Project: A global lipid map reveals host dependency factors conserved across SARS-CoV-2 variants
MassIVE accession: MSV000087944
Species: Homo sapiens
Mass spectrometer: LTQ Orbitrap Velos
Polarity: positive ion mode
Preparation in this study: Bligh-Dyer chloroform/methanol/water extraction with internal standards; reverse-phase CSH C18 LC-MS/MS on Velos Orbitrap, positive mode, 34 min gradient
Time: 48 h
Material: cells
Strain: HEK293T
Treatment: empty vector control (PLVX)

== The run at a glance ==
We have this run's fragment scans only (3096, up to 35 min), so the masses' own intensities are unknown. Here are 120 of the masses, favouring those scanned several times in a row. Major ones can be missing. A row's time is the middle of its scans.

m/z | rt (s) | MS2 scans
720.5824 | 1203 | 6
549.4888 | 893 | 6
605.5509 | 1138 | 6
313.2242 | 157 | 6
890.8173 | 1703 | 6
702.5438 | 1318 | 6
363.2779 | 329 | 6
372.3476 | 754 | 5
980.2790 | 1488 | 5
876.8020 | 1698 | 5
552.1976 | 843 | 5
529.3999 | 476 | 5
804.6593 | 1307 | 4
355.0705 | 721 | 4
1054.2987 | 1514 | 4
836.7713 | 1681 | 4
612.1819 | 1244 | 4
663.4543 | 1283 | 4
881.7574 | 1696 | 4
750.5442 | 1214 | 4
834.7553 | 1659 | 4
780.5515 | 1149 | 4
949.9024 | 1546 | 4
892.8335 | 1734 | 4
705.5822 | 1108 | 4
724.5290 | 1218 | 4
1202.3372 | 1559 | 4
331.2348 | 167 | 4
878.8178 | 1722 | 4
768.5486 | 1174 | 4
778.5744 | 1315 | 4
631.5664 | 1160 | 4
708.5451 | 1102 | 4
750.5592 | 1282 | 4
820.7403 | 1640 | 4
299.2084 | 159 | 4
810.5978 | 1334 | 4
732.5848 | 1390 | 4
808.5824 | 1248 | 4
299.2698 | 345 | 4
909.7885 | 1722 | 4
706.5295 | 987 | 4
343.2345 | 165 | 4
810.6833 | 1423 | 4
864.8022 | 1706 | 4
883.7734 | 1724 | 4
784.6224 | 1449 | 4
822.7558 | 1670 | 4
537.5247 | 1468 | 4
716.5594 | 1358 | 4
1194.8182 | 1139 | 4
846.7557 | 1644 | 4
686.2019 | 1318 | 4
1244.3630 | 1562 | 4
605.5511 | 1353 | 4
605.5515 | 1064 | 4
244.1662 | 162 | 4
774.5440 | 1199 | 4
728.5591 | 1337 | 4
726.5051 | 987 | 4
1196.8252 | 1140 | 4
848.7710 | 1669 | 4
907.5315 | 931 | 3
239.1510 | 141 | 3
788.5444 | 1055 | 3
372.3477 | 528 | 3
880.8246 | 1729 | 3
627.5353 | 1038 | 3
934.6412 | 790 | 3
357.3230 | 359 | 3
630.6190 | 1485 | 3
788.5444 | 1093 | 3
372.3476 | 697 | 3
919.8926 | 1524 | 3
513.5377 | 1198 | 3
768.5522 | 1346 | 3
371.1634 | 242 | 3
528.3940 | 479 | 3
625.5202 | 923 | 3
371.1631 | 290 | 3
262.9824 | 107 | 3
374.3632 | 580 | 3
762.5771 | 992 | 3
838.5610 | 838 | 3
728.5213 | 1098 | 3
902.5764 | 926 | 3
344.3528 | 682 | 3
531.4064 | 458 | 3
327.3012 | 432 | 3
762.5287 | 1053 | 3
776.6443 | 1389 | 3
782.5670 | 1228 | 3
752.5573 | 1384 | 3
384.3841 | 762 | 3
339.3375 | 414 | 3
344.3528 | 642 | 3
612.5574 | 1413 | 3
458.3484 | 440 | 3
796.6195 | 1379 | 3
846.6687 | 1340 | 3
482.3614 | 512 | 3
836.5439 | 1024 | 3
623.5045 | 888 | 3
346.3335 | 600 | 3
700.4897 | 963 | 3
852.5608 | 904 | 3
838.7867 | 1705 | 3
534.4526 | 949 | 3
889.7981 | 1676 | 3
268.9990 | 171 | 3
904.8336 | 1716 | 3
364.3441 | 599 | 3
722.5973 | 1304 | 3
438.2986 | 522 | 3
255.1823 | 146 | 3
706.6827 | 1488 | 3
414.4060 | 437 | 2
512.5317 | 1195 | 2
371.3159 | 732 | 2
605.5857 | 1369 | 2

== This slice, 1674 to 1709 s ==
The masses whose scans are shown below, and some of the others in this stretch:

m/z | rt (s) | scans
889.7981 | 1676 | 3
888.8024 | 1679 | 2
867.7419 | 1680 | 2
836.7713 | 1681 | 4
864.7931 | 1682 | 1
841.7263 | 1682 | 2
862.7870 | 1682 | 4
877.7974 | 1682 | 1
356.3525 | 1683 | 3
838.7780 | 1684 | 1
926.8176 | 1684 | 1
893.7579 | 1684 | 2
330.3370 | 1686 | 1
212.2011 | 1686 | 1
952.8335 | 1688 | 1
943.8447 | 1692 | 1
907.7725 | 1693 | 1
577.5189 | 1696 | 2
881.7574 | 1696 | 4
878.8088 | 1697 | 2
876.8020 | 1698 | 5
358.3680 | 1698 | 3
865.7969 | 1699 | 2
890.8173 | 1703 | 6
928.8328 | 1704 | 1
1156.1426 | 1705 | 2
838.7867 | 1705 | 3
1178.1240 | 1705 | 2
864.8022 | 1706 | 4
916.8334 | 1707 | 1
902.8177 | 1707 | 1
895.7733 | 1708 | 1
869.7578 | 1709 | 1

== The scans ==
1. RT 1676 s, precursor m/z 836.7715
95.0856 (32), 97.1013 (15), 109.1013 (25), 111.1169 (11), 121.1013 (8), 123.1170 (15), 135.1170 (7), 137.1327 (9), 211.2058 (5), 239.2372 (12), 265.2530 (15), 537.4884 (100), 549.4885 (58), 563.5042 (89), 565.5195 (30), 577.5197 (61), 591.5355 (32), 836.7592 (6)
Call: triacylglycerol; TG 49:1; C52H98O6; [M+NH4]+.
Assigned peaks: m/z 591.5355 C38H71O4+ | m/z 577.5197 C37H69O4+ | m/z 565.5195 C36H69O4+ | m/z 563.5042 C36H67O4+ | m/z 549.4885 C35H65O4+ | m/z 537.4884 C34H65O4+ | m/z 265.2530 C18H33O+ | m/z 239.2372 C16H31O+ | m/z 211.2058 C14H27O+ | m/z 137.1327 C10H17+ | m/z 135.1170 C10H15+ | m/z 123.1170 C9H15+ | m/z 121.1013 C9H13+ | m/z 111.1169 C8H15+ | m/z 109.1013 C8H13+ | m/z 97.1013 C7H13+ | m/z 95.0856 C7H11+

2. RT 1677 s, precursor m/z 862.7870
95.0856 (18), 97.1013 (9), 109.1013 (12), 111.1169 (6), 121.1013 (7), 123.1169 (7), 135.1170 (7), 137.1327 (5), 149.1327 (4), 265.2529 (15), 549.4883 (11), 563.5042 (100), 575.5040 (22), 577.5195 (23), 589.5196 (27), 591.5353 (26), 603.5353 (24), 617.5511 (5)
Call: triacylglycerol; TG 51:2; C54H100O6; [M+NH4]+.
Assigned peaks: m/z 617.5511 C40H73O4+ | m/z 603.5353 C39H71O4+ | m/z 591.5353 C38H71O4+ | m/z 589.5196 C38H69O4+ | m/z 577.5195 C37H69O4+ | m/z 575.5040 C37H67O4+ | m/z 563.5042 C36H67O4+ | m/z 549.4883 C35H65O4+ | m/z 265.2529 C18H33O+ | m/z 149.1327 C11H17+ | m/z 137.1327 C10H17+ | m/z 135.1170 C10H15+ | m/z 123.1169 C9H15+ | m/z 121.1013 C9H13+ | m/z 111.1169 C8H15+ | m/z 109.1013 C8H13+ | m/z 97.1013 C7H13+ | m/z 95.0856 C7H11+

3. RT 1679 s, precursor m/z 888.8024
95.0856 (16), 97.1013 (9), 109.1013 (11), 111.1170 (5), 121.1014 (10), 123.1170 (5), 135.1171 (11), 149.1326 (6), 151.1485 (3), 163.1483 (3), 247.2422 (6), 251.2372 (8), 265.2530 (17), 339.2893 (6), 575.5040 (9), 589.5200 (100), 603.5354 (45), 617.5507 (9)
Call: Lipid: TG 53:3 (C56H102O6, [M+NH4]+).
Assigned peaks: m/z 617.5507 C40H73O4+ | m/z 603.5354 C39H71O4+ | m/z 589.5200 C38H69O4+ | m/z 575.5040 C37H67O4+ | m/z 339.2893 C21H39O3+ | m/z 265.2530 C18H33O+ | m/z 251.2372 C17H31O+ | m/z 247.2422 C18H31+ | m/z 149.1326 C11H17+ | m/z 135.1171 C10H15+ | m/z 123.1170 C9H15+ | m/z 121.1014 C9H13+ | m/z 111.1170 C8H15+ | m/z 109.1013 C8H13+ | m/z 97.1013 C7H13+ | m/z 95.0856 C7H11+

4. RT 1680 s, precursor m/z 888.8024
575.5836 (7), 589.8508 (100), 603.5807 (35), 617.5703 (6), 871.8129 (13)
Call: Ion formula probably C56H106NO6+. Some main peaks are unassigned, so the spectrum may be mixed.

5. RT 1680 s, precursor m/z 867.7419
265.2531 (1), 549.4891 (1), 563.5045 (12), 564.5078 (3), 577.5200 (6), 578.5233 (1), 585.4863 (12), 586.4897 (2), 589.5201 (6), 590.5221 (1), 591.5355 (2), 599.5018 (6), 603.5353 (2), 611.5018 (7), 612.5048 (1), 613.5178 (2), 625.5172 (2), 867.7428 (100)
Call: Appears at about the same time as scan 2, and together they fit one molecule, C54H100O6, as [M+NH4]+ there and [M+Na]+ here. That would make the ion C54H100NaO6+.
Assigned peaks: m/z 867.7428 precursor | m/z 625.5172 C39H70NaO4+ | m/z 611.5018 C38H68NaO4+ | m/z 599.5018 C37H68NaO4+ | m/z 589.5201 C38H69O4+ | m/z 585.4863 C36H66NaO4+ | m/z 577.5200 C37H69O4+ | m/z 563.5045 C36H67O4+ | m/z 549.4891 C35H65O4+ | m/z 265.2531 C18H33O+

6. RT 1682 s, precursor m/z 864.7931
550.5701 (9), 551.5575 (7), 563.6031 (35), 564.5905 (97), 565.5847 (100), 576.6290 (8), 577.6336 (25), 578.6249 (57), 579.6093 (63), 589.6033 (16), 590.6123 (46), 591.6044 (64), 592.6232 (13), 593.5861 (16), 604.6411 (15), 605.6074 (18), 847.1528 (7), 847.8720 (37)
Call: Ion formula probably C54H104NO6+. What was isolated is the M+2 isotope of that ion.

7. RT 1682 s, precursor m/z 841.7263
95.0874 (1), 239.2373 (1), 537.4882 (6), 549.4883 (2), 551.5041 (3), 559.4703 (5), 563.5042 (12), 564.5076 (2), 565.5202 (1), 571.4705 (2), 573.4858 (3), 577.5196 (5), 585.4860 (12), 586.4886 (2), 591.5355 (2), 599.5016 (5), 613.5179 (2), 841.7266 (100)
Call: Comes out with scan 1, and the two masses fit one molecule, C52H98O6, as [M+NH4]+ there and [M+Na]+ here. So this ion is probably C52H98NaO6+.
Assigned peaks: m/z 841.7266 precursor | m/z 613.5179 C38H70NaO4+ | m/z 599.5016 C37H68NaO4+ | m/z 585.4860 C36H66NaO4+ | m/z 573.4858 C35H66NaO4+ | m/z 571.4705 C35H64NaO4+ | m/z 565.5202 C36H69O4+ | m/z 563.5042 C36H67O4+ | m/z 559.4703 C34H64NaO4+ | m/z 239.2373 C16H31O+

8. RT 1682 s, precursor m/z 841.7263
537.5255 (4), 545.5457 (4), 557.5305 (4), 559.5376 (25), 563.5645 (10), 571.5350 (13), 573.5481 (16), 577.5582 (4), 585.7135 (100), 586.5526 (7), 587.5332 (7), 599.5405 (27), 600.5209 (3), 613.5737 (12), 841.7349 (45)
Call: Elutes with scan 1, and the two masses fit one molecule, C52H98O6, as [M+NH4]+ there and [M+Na]+ here. So this ion is probably C52H98NaO6+.

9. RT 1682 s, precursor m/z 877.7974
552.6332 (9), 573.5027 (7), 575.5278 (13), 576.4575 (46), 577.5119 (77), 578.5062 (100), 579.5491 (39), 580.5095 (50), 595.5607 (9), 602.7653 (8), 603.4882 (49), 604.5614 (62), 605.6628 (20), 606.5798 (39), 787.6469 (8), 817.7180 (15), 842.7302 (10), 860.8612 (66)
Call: Ion formula probably C54H105N2O6+. This ion alone may not settle the call.

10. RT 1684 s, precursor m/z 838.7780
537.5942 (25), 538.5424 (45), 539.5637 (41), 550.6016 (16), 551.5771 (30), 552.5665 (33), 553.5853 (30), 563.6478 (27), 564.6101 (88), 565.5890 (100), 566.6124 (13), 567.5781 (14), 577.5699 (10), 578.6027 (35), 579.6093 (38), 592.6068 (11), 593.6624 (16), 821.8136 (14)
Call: Ion formula probably C52H102NO6+. What was isolated is the M+2 isotope of that ion.

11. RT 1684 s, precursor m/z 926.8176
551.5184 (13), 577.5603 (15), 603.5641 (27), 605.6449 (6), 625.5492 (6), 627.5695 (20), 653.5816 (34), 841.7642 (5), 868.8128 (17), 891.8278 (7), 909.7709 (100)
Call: Ion formula probably C59H108NO6+.

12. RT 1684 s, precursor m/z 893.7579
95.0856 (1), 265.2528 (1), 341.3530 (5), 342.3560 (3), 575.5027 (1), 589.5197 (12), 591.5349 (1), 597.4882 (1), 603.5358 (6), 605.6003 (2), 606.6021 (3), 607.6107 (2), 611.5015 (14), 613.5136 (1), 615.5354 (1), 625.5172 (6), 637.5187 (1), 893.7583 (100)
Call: Appears at about the same time as scan 3, and the two masses fit one molecule, C56H102O6, as [M+NH4]+ there and [M+Na]+ here. So this ion is probably C56H102NaO6+.
Assigned peaks: m/z 893.7583 precursor | m/z 637.5187 C40H70NaO4+ | m/z 625.5172 C39H70NaO4+ | m/z 611.5015 C38H68NaO4+ | m/z 603.5358 C39H71O4+ | m/z 265.2528 C18H33O+ | m/z 95.0856 C7H11+

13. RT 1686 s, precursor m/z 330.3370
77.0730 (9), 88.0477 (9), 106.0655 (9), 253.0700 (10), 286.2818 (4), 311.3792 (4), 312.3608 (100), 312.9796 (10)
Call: Ion formula probably C20H44NO2+. Some main peaks are unassigned, so the spectrum may be mixed.

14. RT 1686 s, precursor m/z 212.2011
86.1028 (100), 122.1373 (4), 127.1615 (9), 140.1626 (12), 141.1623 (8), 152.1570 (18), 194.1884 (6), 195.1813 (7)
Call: Ion formula probably C13H26NO+. Some main peaks are unassigned, so the spectrum may be mixed.

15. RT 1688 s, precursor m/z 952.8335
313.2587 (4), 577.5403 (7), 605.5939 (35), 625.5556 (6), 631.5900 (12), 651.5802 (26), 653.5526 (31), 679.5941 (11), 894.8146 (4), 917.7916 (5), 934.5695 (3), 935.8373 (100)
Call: Ion formula probably C61H110NO6+. This scan alone may not settle the call.

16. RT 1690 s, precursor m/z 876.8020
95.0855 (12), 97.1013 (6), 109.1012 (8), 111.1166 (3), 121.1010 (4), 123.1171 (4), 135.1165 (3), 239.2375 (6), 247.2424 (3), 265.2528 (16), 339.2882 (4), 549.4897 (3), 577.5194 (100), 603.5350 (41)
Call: Level 3: TG 52:2 | C55H102O6 | [M+NH4]+.
Assigned peaks: m/z 603.5350 C39H71O4+ | m/z 577.5194 C37H69O4+ | m/z 265.2528 C18H33O+ | m/z 239.2375 C16H31O+ | m/z 123.1171 C9H15+ | m/z 121.1010 C9H13+ | m/z 109.1012 C8H13+ | m/z 97.1013 C7H13+ | m/z 95.0855 C7H11+

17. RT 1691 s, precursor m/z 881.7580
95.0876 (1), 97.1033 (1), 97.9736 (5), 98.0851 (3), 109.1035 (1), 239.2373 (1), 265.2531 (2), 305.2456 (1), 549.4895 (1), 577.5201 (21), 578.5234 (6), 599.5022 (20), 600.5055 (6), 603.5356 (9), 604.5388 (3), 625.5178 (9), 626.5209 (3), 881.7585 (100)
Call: Appears at about the same time as scan 16, and together they fit one molecule, C55H102O6, as [M+NH4]+ there and [M+Na]+ here. So this ion is probably C55H102NaO6+.
Assigned peaks: m/z 881.7585 precursor | m/z 625.5178 C39H70NaO4+ | m/z 577.5201 C37H69O4+ | m/z 265.2531 C18H33O+ | m/z 239.2373 C16H31O+

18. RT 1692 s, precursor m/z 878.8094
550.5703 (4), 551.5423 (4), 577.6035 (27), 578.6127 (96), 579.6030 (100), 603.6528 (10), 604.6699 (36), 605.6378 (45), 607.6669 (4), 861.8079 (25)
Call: Ion formula probably C55H106NO6+. What was isolated is the M+2 isotope of that ion.

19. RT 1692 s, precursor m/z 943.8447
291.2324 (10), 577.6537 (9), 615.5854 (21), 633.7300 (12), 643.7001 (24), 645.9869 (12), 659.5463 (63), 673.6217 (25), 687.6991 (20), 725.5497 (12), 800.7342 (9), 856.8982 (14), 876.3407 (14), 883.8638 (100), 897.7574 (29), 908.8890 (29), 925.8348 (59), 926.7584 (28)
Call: Ion formula probably C59H111N2O6+. This ion alone may not settle the call. Estimated probability 0.87.
Assigned peaks: m/z 925.8348 C59H109N2O5+ (loss of H2O) | m/z 633.7300 C45H93+ | m/z 615.5854 C40H75N2O2+ | m/z 291.2324 C19H31O2+

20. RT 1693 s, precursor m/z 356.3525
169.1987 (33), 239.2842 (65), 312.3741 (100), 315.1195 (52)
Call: Composition C22H46NO2+; not identified further. Some main peaks are unassigned, so the spectrum may be mixed.

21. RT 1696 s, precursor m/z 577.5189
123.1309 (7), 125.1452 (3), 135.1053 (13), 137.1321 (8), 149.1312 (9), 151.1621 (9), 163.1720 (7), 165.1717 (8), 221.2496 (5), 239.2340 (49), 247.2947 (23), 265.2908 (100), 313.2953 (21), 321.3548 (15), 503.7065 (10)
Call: Ion formula probably C37H69O4+. Some main peaks are unassigned, so the spectrum may be mixed.

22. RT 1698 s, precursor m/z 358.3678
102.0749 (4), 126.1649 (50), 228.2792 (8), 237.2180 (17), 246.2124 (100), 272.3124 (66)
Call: Ion formula probably C22H48NO2+.

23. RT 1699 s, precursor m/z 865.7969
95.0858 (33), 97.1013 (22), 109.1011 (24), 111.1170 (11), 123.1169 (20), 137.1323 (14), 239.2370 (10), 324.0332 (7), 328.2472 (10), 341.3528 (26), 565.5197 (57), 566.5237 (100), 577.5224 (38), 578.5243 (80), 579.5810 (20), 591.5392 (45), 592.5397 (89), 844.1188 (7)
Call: Ion formula probably C53H105N2O6+. This scan alone may not settle the call.

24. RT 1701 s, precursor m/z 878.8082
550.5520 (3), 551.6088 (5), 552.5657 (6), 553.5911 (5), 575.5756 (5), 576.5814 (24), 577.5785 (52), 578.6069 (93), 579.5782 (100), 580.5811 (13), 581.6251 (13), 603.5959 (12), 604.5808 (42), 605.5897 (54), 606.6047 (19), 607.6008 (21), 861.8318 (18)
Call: Ion formula probably C55H106NO6+. What was isolated is the M+2 isotope of that ion.

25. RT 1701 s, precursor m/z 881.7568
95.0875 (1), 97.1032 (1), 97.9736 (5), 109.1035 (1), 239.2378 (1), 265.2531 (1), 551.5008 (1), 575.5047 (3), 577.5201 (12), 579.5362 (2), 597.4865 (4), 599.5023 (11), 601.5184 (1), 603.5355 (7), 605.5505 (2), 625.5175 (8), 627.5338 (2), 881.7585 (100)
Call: Appears at about the same time as scan 16, and together they fit one molecule, C55H102O6, as [M+NH4]+ there and [M+Na]+ here. So this ion is probably C55H102NaO6+.
Assigned peaks: m/z 881.7585 precursor | m/z 625.5175 C39H70NaO4+ | m/z 597.4865 C37H66NaO4+ | m/z 579.5362 C37H71O4+ | m/z 577.5201 C37H69O4+ | m/z 575.5047 C37H67O4+ | m/z 551.5008 C33H68NaO4+ | m/z 265.2531 C18H33O+ | m/z 239.2378 C16H31O+

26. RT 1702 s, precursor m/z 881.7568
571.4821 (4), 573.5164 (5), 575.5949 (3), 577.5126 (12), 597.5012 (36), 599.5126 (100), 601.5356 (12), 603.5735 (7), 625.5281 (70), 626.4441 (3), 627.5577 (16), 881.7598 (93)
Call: Comes out with scan 16, and together they fit one molecule, C55H102O6, as [M+NH4]+ there and [M+Na]+ here. So this ion is probably C55H102NaO6+.

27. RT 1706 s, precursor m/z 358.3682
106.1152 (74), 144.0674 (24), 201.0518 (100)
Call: Composition C22H48NO2+; not identified further.

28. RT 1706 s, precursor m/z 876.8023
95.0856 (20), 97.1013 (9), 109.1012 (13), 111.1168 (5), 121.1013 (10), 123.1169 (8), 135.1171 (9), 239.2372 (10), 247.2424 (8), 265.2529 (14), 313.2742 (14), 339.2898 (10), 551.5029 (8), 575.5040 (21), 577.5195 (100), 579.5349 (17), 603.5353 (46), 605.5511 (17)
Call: Level 3: TG 52:2 | C55H102O6 | [M+NH4]+. Sum composition; the individual chains are not resolved.
Assigned peaks: m/z 605.5511 C39H73O4+ | m/z 603.5353 C39H71O4+ | m/z 579.5349 C37H71O4+ | m/z 577.5195 C37H69O4+ | m/z 575.5040 C37H67O4+ | m/z 551.5029 C35H67O4+ | m/z 339.2898 C21H39O3+ | m/z 313.2742 C19H37O3+ | m/z 265.2529 C18H33O+ | m/z 247.2424 C18H31+ | m/z 239.2372 C16H31O+ | m/z 135.1171 C10H15+ | m/z 123.1169 C9H15+ | m/z 121.1013 C9H13+ | m/z 111.1168 C8H15+ | m/z 109.1012 C8H13+ | m/z 97.1013 C7H13+ | m/z 95.0856 C7H11+

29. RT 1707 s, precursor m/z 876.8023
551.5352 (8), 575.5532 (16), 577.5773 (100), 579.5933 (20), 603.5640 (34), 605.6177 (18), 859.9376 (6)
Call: Composition C55H106NO6+; not identified further. This scan alone may not settle the call.

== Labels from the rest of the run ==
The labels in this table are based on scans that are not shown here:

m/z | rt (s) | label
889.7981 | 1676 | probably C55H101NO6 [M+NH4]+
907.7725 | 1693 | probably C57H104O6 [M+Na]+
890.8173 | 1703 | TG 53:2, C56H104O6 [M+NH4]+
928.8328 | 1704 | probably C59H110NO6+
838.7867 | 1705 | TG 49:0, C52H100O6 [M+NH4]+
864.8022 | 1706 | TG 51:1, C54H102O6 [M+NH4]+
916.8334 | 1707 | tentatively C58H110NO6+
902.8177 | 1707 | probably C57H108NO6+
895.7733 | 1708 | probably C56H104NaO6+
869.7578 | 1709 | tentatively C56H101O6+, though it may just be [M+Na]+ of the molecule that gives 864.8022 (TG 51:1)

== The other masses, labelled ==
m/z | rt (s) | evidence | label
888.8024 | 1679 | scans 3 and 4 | TG 53:3, C56H102O6 [M+NH4]+
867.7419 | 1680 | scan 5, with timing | probably [M+Na]+ of the molecule that gives 862.7870 (TG 51:2)
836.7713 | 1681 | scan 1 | TG 49:1, C52H98O6 [M+NH4]+
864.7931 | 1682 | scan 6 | perhaps an isotope peak of C54H104NO6+
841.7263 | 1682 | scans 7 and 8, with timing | probably [M+Na]+ of the molecule that gives 836.7713 (TG 49:1)
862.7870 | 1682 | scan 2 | TG 51:2, C54H100O6 [M+NH4]+
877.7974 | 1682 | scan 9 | tentatively C54H105N2O6+
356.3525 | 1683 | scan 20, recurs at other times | probably C22H46NO2+ (the spectrum may be mixed) (perhaps background, or a peak's tail)
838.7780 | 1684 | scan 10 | perhaps an isotope peak of C52H102NO6+
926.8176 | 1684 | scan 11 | tentatively C59H108NO6+
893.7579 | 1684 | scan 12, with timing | probably [M+Na]+ of the molecule that gives 888.8024 (TG 53:3)
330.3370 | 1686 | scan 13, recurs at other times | tentatively C20H44NO2+ (the spectrum may be mixed) (perhaps background, or a peak's tail)
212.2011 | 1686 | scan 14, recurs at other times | tentatively C13H26NO+ (the spectrum may be mixed) (perhaps background, or a peak's tail)
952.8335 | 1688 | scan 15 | tentatively C61H110NO6+
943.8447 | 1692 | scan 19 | tentatively C59H111N2O6+
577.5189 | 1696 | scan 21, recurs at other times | tentatively C37H69O4+ (the spectrum may be mixed) (perhaps background, or a peak's tail)
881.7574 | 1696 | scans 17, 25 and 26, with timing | probably [M+Na]+ of the molecule that gives 876.8020 (TG 52:2)
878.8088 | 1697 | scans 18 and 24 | perhaps an isotope peak of C55H106NO6+
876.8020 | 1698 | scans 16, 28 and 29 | TG 52:2, C55H102O6 [M+NH4]+
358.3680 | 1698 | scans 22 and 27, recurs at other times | tentatively C22H48NO2+ (perhaps background, or a peak's tail)
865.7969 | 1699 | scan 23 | tentatively C53H105N2O6+
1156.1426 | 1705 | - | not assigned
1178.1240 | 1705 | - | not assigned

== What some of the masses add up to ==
- At 1679 s, 2 masses probably come from one molecule, TG 53:3 (C56H102O6): 888.8024 [M+NH4]+ and 893.7579 [M+Na]+.
- At 1681 s, 2 masses probably come from one molecule, TG 49:1 (C52H98O6): 836.7713 [M+NH4]+ and 841.7263 [M+Na]+.
- At 1682 s, 2 masses probably come from one molecule, TG 51:2 (C54H100O6): 862.7870 [M+NH4]+ and 867.7419 [M+Na]+.
- At 1698 s, 2 masses probably come from one molecule, TG 52:2 (C55H102O6): 876.8020 [M+NH4]+ and 881.7574 [M+Na]+.